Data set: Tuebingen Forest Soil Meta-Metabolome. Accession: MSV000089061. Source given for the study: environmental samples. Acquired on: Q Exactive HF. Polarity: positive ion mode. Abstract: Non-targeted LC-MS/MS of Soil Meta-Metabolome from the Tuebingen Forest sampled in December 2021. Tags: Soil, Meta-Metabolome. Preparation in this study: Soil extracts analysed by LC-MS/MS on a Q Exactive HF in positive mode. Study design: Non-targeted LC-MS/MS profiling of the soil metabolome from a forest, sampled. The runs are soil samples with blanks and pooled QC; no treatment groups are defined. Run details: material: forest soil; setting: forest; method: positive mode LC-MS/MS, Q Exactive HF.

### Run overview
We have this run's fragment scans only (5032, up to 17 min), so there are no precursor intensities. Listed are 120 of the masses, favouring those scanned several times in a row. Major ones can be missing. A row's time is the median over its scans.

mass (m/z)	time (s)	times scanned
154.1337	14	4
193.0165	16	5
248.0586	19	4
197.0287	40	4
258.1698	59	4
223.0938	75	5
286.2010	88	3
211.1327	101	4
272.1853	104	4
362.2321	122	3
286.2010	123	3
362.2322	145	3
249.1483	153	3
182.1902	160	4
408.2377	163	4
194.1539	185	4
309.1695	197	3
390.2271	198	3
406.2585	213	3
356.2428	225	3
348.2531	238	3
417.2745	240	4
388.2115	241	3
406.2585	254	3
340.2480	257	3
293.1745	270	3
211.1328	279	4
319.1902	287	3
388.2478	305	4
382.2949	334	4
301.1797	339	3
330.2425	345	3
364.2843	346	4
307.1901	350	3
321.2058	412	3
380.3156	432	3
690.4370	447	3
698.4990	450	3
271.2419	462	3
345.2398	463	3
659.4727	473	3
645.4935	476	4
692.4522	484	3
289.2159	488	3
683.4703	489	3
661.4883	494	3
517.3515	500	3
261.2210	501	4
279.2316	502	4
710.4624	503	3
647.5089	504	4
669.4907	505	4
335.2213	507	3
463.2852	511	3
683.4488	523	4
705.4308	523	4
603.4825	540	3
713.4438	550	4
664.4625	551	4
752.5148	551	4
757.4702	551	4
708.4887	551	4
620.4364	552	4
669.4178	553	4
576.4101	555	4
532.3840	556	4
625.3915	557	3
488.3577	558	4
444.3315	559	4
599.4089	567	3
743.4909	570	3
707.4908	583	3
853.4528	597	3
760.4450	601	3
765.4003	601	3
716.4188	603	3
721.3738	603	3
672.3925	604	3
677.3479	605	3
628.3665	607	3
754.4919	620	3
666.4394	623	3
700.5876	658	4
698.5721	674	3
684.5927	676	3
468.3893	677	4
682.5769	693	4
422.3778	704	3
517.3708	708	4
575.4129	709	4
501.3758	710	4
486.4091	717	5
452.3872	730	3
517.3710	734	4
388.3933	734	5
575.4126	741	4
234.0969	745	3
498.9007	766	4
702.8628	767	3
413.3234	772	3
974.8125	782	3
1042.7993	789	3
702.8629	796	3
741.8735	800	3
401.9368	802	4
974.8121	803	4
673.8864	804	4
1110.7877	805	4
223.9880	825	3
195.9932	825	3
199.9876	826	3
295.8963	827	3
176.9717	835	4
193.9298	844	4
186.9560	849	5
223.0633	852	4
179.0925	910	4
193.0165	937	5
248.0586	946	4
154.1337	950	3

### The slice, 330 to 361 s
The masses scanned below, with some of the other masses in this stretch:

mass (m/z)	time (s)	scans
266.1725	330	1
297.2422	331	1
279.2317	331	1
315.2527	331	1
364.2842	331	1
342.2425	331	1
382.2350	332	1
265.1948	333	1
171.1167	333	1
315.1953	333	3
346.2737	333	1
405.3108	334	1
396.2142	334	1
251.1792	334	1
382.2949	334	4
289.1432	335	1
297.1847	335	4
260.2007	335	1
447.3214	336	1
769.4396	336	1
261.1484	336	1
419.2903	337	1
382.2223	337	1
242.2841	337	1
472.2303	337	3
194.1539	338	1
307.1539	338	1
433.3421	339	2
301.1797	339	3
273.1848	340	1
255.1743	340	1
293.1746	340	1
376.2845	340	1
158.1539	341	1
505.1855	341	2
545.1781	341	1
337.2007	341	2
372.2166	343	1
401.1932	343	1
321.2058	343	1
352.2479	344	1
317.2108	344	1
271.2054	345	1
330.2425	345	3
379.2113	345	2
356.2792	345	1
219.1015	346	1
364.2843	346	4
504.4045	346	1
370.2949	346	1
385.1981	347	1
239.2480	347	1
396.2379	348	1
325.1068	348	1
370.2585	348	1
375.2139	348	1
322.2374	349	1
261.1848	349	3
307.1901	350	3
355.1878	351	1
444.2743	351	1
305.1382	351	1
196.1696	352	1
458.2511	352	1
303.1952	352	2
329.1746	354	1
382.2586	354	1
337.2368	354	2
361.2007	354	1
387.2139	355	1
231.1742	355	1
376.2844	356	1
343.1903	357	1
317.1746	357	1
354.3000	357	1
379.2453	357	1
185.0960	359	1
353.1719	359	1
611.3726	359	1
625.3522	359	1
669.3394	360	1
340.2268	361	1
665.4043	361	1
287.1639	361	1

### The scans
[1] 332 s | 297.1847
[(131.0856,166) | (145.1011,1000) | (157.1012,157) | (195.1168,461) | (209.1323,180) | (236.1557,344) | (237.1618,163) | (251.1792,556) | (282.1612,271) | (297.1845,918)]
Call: The ion is C20H25O2+. (p = 1.00). Class: Prenol lipids.
Annotated peaks: 195.1168: C15H15+; 209.1323: C16H17+ loss of C4H8O2; 236.1557: C18H20+•; 251.1792: C19H23+ loss of CH2O2; 282.1612: C19H22O2+•; 297.1845: C20H25O2+ (precursor)

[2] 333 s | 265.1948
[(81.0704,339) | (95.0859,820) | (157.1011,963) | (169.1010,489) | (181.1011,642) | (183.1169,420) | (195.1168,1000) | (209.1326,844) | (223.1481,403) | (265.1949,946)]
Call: The ion is C20H25+. (p = 1.00).
Possible structures for C20H28O2 [M+H-2H2O]+ (probability): C=C(C)c1ccc2c(c1)C(O)CC1C(C)(CO)CCCC21C: 0.13; something else: 0.87
Annotated peaks: 81.0704: C6H9+; 95.0859: C7H11+; 169.1010: C13H13+ loss of C7H12; 181.1011: C14H13+ loss of C6H12; 183.1169: C14H15+ loss of C6H10; 195.1168: C15H15+ loss of C5H10; 209.1326: C16H17+ loss of C4H8; 223.1481: C17H19+ loss of C3H6; 265.1949: C20H25+ (precursor)

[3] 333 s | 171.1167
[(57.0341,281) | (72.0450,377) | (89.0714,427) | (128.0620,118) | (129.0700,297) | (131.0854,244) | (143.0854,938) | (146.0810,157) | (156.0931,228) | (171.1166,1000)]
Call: The ion is C13H15+. (p = 0.98).
Annotated peaks: 128.0620: C10H8+•; 129.0700: C10H9+ loss of C3H6; 143.0854: C11H11+ loss of C2H4; 156.0931: C12H12+•

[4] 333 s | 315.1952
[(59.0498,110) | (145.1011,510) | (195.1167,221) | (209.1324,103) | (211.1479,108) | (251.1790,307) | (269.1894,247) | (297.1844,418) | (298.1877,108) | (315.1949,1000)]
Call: The ion is C20H27O3+. (p = 1.00). Class: Prenol lipids.
Annotated peaks: 59.0498: C3H7O+; 195.1167: C15H15+; 209.1324: C16H17+; 211.1479: C16H19+; 251.1790: C19H23+ loss of CH2O2 + H2O; 269.1894: C19H25O+ loss of CH2O2; 297.1844: C20H25O2+ loss of H2O; 315.1949: C20H27O3+ (precursor)

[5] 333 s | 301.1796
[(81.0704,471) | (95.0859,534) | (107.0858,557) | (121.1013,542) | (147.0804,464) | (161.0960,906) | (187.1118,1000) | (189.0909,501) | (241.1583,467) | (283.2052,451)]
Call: The ion is C19H25O3+. (p = 0.98).
Annotated peaks: 81.0704: C6H9+; 95.0859: C7H11+; 107.0858: C8H11+; 161.0960: C11H13O+; 187.1118: C13H15O+; 189.0909: C12H13O2+; 241.1583: C17H21O+ loss of C2H4O2

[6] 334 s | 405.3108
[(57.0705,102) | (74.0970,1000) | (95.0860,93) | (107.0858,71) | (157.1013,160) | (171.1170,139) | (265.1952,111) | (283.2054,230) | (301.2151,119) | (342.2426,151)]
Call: The ion is C24H41N2O3+. This ion alone may not settle the call. (p = 0.94).
Annotated peaks: 57.0705: C4H9+; 74.0970: C4H12N+; 95.0860: C7H11+; 107.0858: C8H11+; 342.2426: C22H32NO2+

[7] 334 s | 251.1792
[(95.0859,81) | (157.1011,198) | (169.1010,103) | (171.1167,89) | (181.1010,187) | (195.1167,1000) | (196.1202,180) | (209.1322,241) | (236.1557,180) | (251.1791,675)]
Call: The ion is C19H23+. (p = 0.99).
Annotated peaks: 95.0859: C7H11+; 169.1010: C13H13+ loss of C6H10; 181.1010: C14H13+ loss of C5H10; 195.1167: C15H15+ loss of C4H8; 209.1322: C16H17+ loss of C3H6; 236.1557: C18H20+•; 251.1791: C19H23+ (precursor)

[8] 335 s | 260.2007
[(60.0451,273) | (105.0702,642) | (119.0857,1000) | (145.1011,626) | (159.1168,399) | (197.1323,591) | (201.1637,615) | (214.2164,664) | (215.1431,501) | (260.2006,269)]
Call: The ion is C17H26NO+. (p = 0.93).
Annotated peaks: 60.0451: C2H6NO+; 105.0702: C8H9+; 119.0857: C9H11+; 197.1323: C15H17+; 201.1637: C15H21+ loss of C2H5NO; 215.1431: C15H19O+ loss of C2H7N; 260.2006: C17H26NO+ (precursor)

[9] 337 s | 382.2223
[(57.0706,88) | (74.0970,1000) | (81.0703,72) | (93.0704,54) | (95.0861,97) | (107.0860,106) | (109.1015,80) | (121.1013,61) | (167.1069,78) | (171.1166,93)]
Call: The ion is C20H32NO6+. (p = 0.97).
Annotated peaks: 57.0706: C4H9+; 81.0703: C6H9+; 93.0704: C7H9+; 95.0861: C7H11+; 107.0860: C8H11+; 109.1015: C8H13+; 167.1069: C10H15O2+

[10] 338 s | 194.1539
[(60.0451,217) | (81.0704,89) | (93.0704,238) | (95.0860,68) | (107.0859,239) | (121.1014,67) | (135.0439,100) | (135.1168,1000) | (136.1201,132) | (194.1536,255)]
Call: The ion is C12H20NO+. (p = 0.99).
Annotated peaks: 60.0451: C2H6NO+; 81.0704: C6H9+; 93.0704: C7H9+; 95.0860: C7H11+ loss of C5H9NO; 107.0859: C8H11+ loss of C4H9NO; 194.1536: C12H20NO+ (precursor)

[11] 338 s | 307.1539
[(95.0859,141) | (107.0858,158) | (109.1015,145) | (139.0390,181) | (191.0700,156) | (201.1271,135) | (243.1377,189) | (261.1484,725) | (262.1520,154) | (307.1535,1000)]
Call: Likely formula C17H22O5 ([M+H]+, ion C17H23O5+). (p = 0.91).
Annotated peaks: 95.0859: C7H11+; 107.0858: C8H11+; 109.1015: C8H13+; 139.0390: C7H7O3+; 191.0700: C11H11O3+; 201.1271: C14H17O+; 243.1377: C16H19O2+ loss of CH2O2 + H2O; 261.1484: C16H21O3+ loss of CH2O2; 307.1535: C17H23O5+ (precursor)

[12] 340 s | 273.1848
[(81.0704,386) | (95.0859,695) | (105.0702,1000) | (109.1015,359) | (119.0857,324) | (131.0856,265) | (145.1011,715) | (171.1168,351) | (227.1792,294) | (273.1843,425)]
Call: The ion is C18H25O2+. (p = 0.99).
Annotated peaks: 81.0704: C6H9+; 95.0859: C7H11+; 105.0702: C8H9+; 109.1015: C8H13+; 119.0857: C9H11+; 227.1792: C17H23+ loss of CH2O2; 273.1843: C18H25O2+ (precursor)

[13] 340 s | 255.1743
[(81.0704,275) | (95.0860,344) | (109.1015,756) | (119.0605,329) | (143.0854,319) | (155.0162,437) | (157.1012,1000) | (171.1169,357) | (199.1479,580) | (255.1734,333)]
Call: Best ion formula, uncertain: C18H23O+. (p = 0.60).
Annotated peaks: 81.0704: C6H9+; 95.0860: C7H11+; 109.1015: C8H13+; 143.0854: C11H11+; 199.1479: C15H19+ loss of C3H4O; 255.1734: C18H23O+ (precursor)

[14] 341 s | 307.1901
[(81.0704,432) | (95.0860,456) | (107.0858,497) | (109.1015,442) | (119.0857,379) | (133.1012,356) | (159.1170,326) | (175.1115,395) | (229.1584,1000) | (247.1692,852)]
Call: The ion is C18H27O4+. (p = 0.99).
Annotated peaks: 81.0704: C6H9+; 95.0860: C7H11+; 107.0858: C8H11+; 109.1015: C8H13+; 119.0857: C9H11+; 175.1115: C12H15O+; 229.1584: C16H21O+ loss of C2H6O3; 247.1692: C16H23O2+ loss of C2H4O2

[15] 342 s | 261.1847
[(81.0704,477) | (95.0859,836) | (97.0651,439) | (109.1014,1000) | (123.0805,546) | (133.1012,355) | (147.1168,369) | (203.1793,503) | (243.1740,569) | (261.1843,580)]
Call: The ion is C17H25O2+. (p = 1.00).
Annotated peaks: 81.0704: C6H9+; 95.0859: C7H11+; 97.0651: C6H9O+; 109.1014: C8H13+; 123.0805: C8H11O+; 203.1793: C15H23+ loss of C2H2O2; 243.1740: C17H23O+ loss of H2O; 261.1843: C17H25O2+ (precursor)

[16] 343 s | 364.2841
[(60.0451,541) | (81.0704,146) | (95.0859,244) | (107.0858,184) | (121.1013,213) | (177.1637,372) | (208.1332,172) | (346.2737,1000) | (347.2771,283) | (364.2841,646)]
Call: The ion is C22H38NO3+. (p = 0.98).
Annotated peaks: 60.0451: C2H6NO+; 81.0704: C6H9+; 95.0859: C7H11+; 107.0858: C8H11+; 177.1637: C13H21+; 208.1332: C12H18NO2+; 346.2737: C22H36NO2+ loss of H2O; 364.2841: C22H38NO3+ (precursor)

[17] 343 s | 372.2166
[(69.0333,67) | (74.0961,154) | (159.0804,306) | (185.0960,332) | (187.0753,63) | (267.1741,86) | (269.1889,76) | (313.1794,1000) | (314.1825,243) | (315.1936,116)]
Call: The ion is C22H30NO4+. (p = 0.99).
Annotated peaks: 69.0333: C4H5O+; 159.0804: C11H11O+; 185.0960: C13H13O+; 187.0753: C12H11O2+; 267.1741: C19H23O+; 313.1794: C20H25O3+ loss of C2H5NO

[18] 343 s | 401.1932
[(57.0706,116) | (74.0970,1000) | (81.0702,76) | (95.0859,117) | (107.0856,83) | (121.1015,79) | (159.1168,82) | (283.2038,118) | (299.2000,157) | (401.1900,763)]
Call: Small ions: 107.0856 C8H11+, 95.0859 C7H11+, 81.0702 C6H9+, 74.0970 C4H12N+.

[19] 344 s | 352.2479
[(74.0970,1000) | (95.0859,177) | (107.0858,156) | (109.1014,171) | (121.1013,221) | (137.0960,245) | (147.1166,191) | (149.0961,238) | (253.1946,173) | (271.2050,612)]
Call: The ion is C20H34NO4+. (p = 1.00).
Annotated peaks: 95.0859: C7H11+; 107.0858: C8H11+; 109.1014: C8H13+; 137.0960: C9H13O+; 253.1946: C19H25+

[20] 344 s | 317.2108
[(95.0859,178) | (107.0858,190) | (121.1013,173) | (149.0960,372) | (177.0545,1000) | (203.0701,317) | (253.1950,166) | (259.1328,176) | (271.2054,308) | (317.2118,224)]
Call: The ion is C20H29O3+. Possibly formed in the source. (p = 1.00).
Annotated peaks: 95.0859: C7H11+; 107.0858: C8H11+; 177.0545: C10H9O3+; 203.0701: C12H11O3+; 253.1950: C19H25+ loss of CH2O2 + H2O; 259.1328: C16H19O3+ loss of C4H10; 271.2054: C19H27O+ loss of CH2O2; 317.2118: C20H29O3+ (precursor)

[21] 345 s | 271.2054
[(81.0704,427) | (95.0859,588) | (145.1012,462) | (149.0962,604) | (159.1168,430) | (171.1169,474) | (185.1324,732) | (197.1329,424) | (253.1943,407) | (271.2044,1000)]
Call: The ion is C19H27O+. (p = 1.00).
Annotated peaks: 81.0704: C6H9+; 95.0859: C7H11+; 185.1324: C14H17+ loss of C5H10O; 197.1329: C15H17+ loss of C4H10O; 271.2044: C19H27O+ (precursor)

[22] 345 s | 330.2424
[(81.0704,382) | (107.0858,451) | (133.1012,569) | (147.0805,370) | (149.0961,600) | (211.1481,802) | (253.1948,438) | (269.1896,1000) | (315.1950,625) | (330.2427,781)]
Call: The ion is C21H32NO2+. (p = 0.96).
Annotated peaks: 81.0704: C6H9+; 107.0858: C8H11+; 211.1481: C16H19+; 253.1948: C19H25+ loss of C2H7NO2; 269.1896: C19H25O+ loss of C2H7NO; 330.2427: C21H32NO2+ (precursor)

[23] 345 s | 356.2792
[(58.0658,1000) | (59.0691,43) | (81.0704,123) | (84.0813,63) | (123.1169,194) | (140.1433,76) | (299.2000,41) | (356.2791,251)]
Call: Likely formula C20H37NO4 ([M+H]+, ion C20H38NO4+). (p = 0.98). Class: Fatty Acyls.
Possible structures for C20H37NO4 [M+H]+ (probability): COC(=O)CCCCCCCCC(=O)OC1CC(C)(C)NC(C)(C)C1 (in silico): 0.11; CCC(C)(CC(C)(C)C(=O)OC)C(=O)OC1CC(C)(C)NC(C)(C)C1: 0.03; something else: 0.86
Annotated peaks: 58.0658: C3H8N+; 81.0704: C6H9+; 84.0813: C5H10N+; 140.1433: C9H18N+; 356.2791: C20H38NO4+ (precursor)

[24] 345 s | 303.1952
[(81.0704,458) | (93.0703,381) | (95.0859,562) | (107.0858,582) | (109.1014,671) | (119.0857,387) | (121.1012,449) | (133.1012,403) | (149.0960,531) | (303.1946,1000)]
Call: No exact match. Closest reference: 3,8,12,16-tetramethyl-7,18-dioxatricyclo[13.3.0.06,8]octadeca-2,11,15-trien-17-one, CC1=CCCC2(C)OC2CCC(C)=CC2OC(=O)C(C)=C2CC1 ([M+H]+ 317.2111), shifted by -14.0157 (-CH2). That gives C19H26O3 ([M+H]+). The link is tentative.
Annotated peaks: 81.0704: C6H9+; 93.0703: C7H9+; 95.0859: C7H11+; 107.0858: C8H11+; 109.1014: C8H13+; 119.0857: C9H11+; 303.1946: C19H27O3+ (precursor)

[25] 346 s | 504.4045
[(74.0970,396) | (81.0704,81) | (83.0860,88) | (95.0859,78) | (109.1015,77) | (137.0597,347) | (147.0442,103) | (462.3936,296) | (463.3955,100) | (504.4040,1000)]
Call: Ranked ion formulas (unconfirmed): C31H54NO4+, score 0.90. Under C31H54NO4+: assigned ions: 462.3936 C29H52NO3+, 147.0442 C9H7O2+, 137.0597 C8H9O2+, 109.1015 C8H13+, 95.0859 C7H11+, 83.0860 C6H11+, 81.0704 C6H9+, 74.0970 C4H12N+.

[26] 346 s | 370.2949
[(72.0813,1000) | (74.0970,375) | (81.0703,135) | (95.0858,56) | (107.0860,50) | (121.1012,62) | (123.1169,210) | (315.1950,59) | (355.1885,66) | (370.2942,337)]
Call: Best ion formula, uncertain: C21H40NO4+. This ion alone may not settle the call. (p = 0.78).
Annotated peaks: 72.0813: C4H10N+; 74.0970: C4H12N+; 81.0703: C6H9+; 95.0858: C7H11+; 107.0860: C8H11+; 370.2942: C21H40NO4+ (precursor)

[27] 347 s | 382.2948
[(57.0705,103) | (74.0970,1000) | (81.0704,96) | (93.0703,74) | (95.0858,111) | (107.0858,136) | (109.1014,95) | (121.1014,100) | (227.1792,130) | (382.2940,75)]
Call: The ion is C22H40NO4+. (p = 0.99).
Annotated peaks: 57.0705: C4H9+; 81.0704: C6H9+; 93.0703: C7H9+; 95.0858: C7H11+; 107.0858: C8H11+; 109.1014: C8H13+; 382.2940: C22H40NO4+ (precursor)

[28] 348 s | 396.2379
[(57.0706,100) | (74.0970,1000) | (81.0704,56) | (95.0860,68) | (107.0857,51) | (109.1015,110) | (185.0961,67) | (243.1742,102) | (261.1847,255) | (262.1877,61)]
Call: The ion is C21H34NO6+. (p = 0.91).
Annotated peaks: 57.0706: C4H9+; 81.0704: C6H9+; 95.0860: C7H11+; 107.0857: C8H11+; 109.1015: C8H13+; 185.0961: C13H13O+; 243.1742: C17H23O+; 261.1847: C17H25O2+

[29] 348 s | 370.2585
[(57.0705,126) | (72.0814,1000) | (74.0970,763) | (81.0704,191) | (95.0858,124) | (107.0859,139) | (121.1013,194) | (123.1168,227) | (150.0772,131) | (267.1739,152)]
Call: The ion is C20H36NO5+. (p = 0.99).
Annotated peaks: 57.0705: C4H9+; 81.0704: C6H9+; 95.0858: C7H11+; 107.0859: C8H11+; 150.0772: C5H12NO4+; 267.1739: C19H23O+

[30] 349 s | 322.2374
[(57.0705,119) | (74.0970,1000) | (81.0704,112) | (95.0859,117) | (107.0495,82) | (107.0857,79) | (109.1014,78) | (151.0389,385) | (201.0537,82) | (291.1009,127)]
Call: The ion is C19H32NO3+. (p = 1.00).
Annotated peaks: 57.0705: C4H9+; 81.0704: C6H9+; 95.0859: C7H11+; 107.0495: C7H7O+; 107.0857: C8H11+; 109.1014: C8H13+; 151.0389: C8H7O3+

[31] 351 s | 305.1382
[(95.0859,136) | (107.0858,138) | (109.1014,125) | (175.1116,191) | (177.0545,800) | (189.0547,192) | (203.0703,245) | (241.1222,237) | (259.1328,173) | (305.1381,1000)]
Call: Likely formula C17H20O5 ([M+H]+, ion C17H21O5+). (p = 0.89).
Possible structures for C17H20O5 [M+H]+ (probability): CC1(C(=O)O)CCCC2(C)c3ccc(O)c(O)c3C(=O)CC12 (in silico): 0.07; CC1(C(=O)O)CCCC2(C)c3cc(O)c(O)cc3C(=O)CC12 (in silico): 0.05; something else: 0.88
Annotated peaks: 95.0859: C7H11+; 107.0858: C8H11+; 109.1014: C8H13+; 175.1116: C12H15O+; 177.0545: C10H9O3+; 189.0547: C11H9O3+; 203.0703: C12H11O3+; 241.1222: C16H17O2+ loss of CH2O2 + H2O; 259.1328: C16H19O3+ loss of CH2O2; 305.1381: C17H21O5+ (precursor)

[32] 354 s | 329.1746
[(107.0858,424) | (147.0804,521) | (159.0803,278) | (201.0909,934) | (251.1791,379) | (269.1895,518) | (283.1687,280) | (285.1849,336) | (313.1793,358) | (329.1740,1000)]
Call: The ion is C20H25O4+. (p = 0.99).
Annotated peaks: 107.0858: C8H11+; 159.0803: C11H11O+; 201.0909: C13H13O2+; 251.1791: C19H23+ loss of CH2O4; 283.1687: C19H23O2+ loss of CH2O2; 285.1849: C19H25O2+ loss of CO2; 329.1740: C20H25O4+ (precursor)

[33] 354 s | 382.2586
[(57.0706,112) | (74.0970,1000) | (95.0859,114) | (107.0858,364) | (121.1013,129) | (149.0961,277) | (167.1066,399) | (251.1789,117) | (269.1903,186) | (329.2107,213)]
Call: Best ion formula, uncertain: C21H36NO5+. (p = 0.87).
Possible structures for C21H32O5 [M+NH4]+ (probability): Tetrahydrocortisone, CC12CCC(O)CC1CCC1C2C(=O)CC2(C)C1CCC2(O)C(=O)CO: 0.10; something else: 0.90
Annotated peaks: 57.0706: C4H9+; 74.0970: C4H12N+; 95.0859: C7H11+; 107.0858: C8H11+; 167.1066: C10H15O2+; 251.1789: C19H23+; 269.1903: C19H25O+; 329.2107: C21H29O3+ loss of 2 H2O + NH3

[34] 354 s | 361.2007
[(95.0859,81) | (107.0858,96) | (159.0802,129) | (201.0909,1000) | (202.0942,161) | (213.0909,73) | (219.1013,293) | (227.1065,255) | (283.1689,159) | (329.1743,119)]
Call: The ion is C21H29O5+. (p = 1.00). Class: Prenol lipids.
Annotated peaks: 95.0859: C7H11+; 107.0858: C8H11+; 159.0802: C11H11O+; 201.0909: C13H13O2+; 213.0909: C14H13O2+; 219.1013: C13H15O3+; 227.1065: C15H15O2+; 283.1689: C19H23O2+ loss of C2H6O3; 329.1743: C20H25O4+ loss of CH4O

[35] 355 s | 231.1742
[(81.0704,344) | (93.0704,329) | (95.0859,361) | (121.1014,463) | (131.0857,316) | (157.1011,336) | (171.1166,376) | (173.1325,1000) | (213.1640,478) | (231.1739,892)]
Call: The ion is C16H23O+. Possibly formed in the source. (p = 1.00).
Annotated peaks: 81.0704: C6H9+; 93.0704: C7H9+; 95.0859: C7H11+; 213.1640: C16H21+ loss of H2O; 231.1739: C16H23O+ (precursor)

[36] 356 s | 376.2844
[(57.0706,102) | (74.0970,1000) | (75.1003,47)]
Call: The ion is C23H38NO3+. (p = 0.99).
Annotated peaks: 57.0706: C4H9+; 74.0970: C4H12N+

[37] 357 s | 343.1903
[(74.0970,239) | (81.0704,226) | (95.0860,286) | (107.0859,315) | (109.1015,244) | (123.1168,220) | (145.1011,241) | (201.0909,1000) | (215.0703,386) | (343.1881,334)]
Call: Likely formula C21H26O4 ([M+H]+, ion C21H27O4+). (p = 0.83).
Annotated peaks: 81.0704: C6H9+; 95.0860: C7H11+; 107.0859: C8H11+; 109.1015: C8H13+; 201.0909: C13H13O2+; 215.0703: C13H11O3+; 343.1881: C21H27O4+ (precursor)

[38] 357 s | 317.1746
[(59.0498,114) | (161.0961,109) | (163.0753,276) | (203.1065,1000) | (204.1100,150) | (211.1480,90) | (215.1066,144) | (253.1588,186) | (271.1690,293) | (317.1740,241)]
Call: Likely formula C19H24O4 ([M+H]+, ion C19H25O4+). (p = 0.99).
Annotated peaks: 59.0498: C3H7O+; 161.0961: C11H13O+; 163.0753: C10H11O2+; 203.1065: C13H15O2+; 211.1480: C16H19+; 215.1066: C14H15O2+; 253.1588: C18H21O+ loss of CH2O2 + H2O; 271.1690: C18H23O2+ loss of CH2O2; 317.1740: C19H25O4+ (precursor)

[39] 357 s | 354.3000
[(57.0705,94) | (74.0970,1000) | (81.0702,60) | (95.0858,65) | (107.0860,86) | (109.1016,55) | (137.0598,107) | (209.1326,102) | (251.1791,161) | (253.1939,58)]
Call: The ion is C21H40NO3+. (p = 0.99).
Annotated peaks: 57.0705: C4H9+; 81.0702: C6H9+; 95.0858: C7H11+; 107.0860: C8H11+; 109.1016: C8H13+; 137.0598: C8H9O2+

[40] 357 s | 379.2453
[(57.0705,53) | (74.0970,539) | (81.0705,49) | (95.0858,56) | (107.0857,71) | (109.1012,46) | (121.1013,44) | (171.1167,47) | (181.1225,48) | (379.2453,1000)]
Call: Best ion formula, uncertain: C20H36NaO5+. This ion alone may not settle the call.

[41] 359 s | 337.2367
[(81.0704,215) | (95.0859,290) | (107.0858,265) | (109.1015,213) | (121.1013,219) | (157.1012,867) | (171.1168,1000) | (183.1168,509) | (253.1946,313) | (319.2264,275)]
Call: The ion is C20H33O4+. (p = 1.00).
Annotated peaks: 81.0704: C6H9+; 95.0859: C7H11+; 107.0858: C8H11+; 109.1015: C8H13+; 183.1168: C14H15+; 253.1946: C19H25+; 319.2264: C20H31O3+ loss of H2O

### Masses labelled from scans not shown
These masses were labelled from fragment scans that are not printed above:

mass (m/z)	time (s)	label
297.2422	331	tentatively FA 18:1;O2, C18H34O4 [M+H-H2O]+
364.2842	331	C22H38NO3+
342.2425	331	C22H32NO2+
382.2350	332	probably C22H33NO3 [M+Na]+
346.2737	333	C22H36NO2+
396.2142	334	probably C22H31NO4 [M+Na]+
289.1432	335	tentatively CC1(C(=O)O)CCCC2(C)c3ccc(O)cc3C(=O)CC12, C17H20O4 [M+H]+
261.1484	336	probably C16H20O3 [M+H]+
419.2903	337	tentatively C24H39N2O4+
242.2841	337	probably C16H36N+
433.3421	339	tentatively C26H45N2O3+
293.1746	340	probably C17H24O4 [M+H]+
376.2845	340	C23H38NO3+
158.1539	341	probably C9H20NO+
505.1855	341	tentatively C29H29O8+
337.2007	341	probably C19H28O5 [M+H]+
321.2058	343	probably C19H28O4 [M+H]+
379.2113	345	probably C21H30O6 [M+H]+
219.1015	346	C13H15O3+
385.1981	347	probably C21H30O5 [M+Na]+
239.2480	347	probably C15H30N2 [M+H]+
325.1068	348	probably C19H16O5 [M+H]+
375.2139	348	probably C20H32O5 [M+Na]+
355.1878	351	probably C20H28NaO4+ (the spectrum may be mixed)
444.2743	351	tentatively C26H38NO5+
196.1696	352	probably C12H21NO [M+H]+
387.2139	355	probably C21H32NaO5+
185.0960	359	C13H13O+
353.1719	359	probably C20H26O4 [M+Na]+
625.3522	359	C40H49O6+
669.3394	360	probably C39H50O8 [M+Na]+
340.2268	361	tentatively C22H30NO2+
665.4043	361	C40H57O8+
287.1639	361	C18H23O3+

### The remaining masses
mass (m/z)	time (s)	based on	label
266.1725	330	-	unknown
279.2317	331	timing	probably [M+H-2H2O]+ of the molecule that gives 297.2422 (tentatively FA 18:1;O2)
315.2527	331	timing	probably [M+H]+ of the molecule that gives 297.2422 (tentatively FA 18:1;O2)
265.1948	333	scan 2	C20H25+
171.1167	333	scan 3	C13H15+
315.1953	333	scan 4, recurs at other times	C20H27O3+ (perhaps background, or a peak's tail)
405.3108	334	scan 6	probably C24H41N2O3+
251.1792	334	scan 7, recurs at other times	C19H23+ (perhaps background, or a peak's tail)
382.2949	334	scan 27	C22H40NO4+
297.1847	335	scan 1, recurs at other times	C20H25O2+ (perhaps background, or a peak's tail)
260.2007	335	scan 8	C17H26NO+
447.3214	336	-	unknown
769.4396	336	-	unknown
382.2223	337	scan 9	C20H32NO6+
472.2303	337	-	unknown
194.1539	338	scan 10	C12H20NO+
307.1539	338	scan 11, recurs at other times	probably C17H22O5 [M+H]+ (perhaps background, or a peak's tail)
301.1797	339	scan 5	C19H25O3+
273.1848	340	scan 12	C18H25O2+
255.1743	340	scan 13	tentatively C18H23O+
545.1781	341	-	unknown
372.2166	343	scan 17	C22H30NO4+
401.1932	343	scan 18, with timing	probably [M+Na]+ of the molecule that gives 379.2113 (C21H30O6)
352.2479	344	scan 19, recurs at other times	C20H34NO4+ (perhaps background, or a peak's tail)
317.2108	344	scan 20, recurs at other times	C20H29O3+ (perhaps background, or a peak's tail)
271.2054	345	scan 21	C19H27O+
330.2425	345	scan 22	C21H32NO2+
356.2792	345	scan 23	probably C20H37NO4 [M+H]+
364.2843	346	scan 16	C22H38NO3+
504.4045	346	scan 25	unknown
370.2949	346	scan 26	tentatively C21H40NO4+
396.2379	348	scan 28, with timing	probably [M+NH4]+ of the molecule that gives 379.2113 (C21H30O6)
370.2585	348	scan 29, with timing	probably [M+NH4]+ of the molecule that gives 375.2139 (C20H32O5)
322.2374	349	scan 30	C19H32NO3+
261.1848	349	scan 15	C17H25O2+
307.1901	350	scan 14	C18H27O4+
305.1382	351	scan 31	probably C17H20O5 [M+H]+
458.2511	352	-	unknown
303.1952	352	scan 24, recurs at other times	probably C19H26O3 [M+H]+ (perhaps background, or a peak's tail)
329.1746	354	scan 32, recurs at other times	C20H25O4+ (perhaps background, or a peak's tail)
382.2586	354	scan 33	tentatively C21H36NO5+
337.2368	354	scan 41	C20H33O4+
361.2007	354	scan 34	C21H29O5+
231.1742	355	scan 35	C16H23O+
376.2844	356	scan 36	C23H38NO3+
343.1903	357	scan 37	probably C21H26O4 [M+H]+
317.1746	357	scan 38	probably C19H24O4 [M+H]+
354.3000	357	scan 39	C21H40NO3+
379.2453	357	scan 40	tentatively C20H36NaO5+
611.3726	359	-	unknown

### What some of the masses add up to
- At 331 s, 3 masses probably come from one molecule, tentatively FA 18:1;O2 (C18H34O4): 297.2422 [M+H-H2O]+, 315.2527 [M+H]+ and 279.2317 [M+H-2H2O]+.
- At 345 s, 3 masses probably come from one molecule, C21H30O6: 379.2113 [M+H]+, 401.1932 [M+Na]+ and 396.2379 [M+NH4]+.
- At 348 s, 2 masses probably come from one molecule, C20H32O5: 375.2139 [M+Na]+ and 370.2585 [M+NH4]+.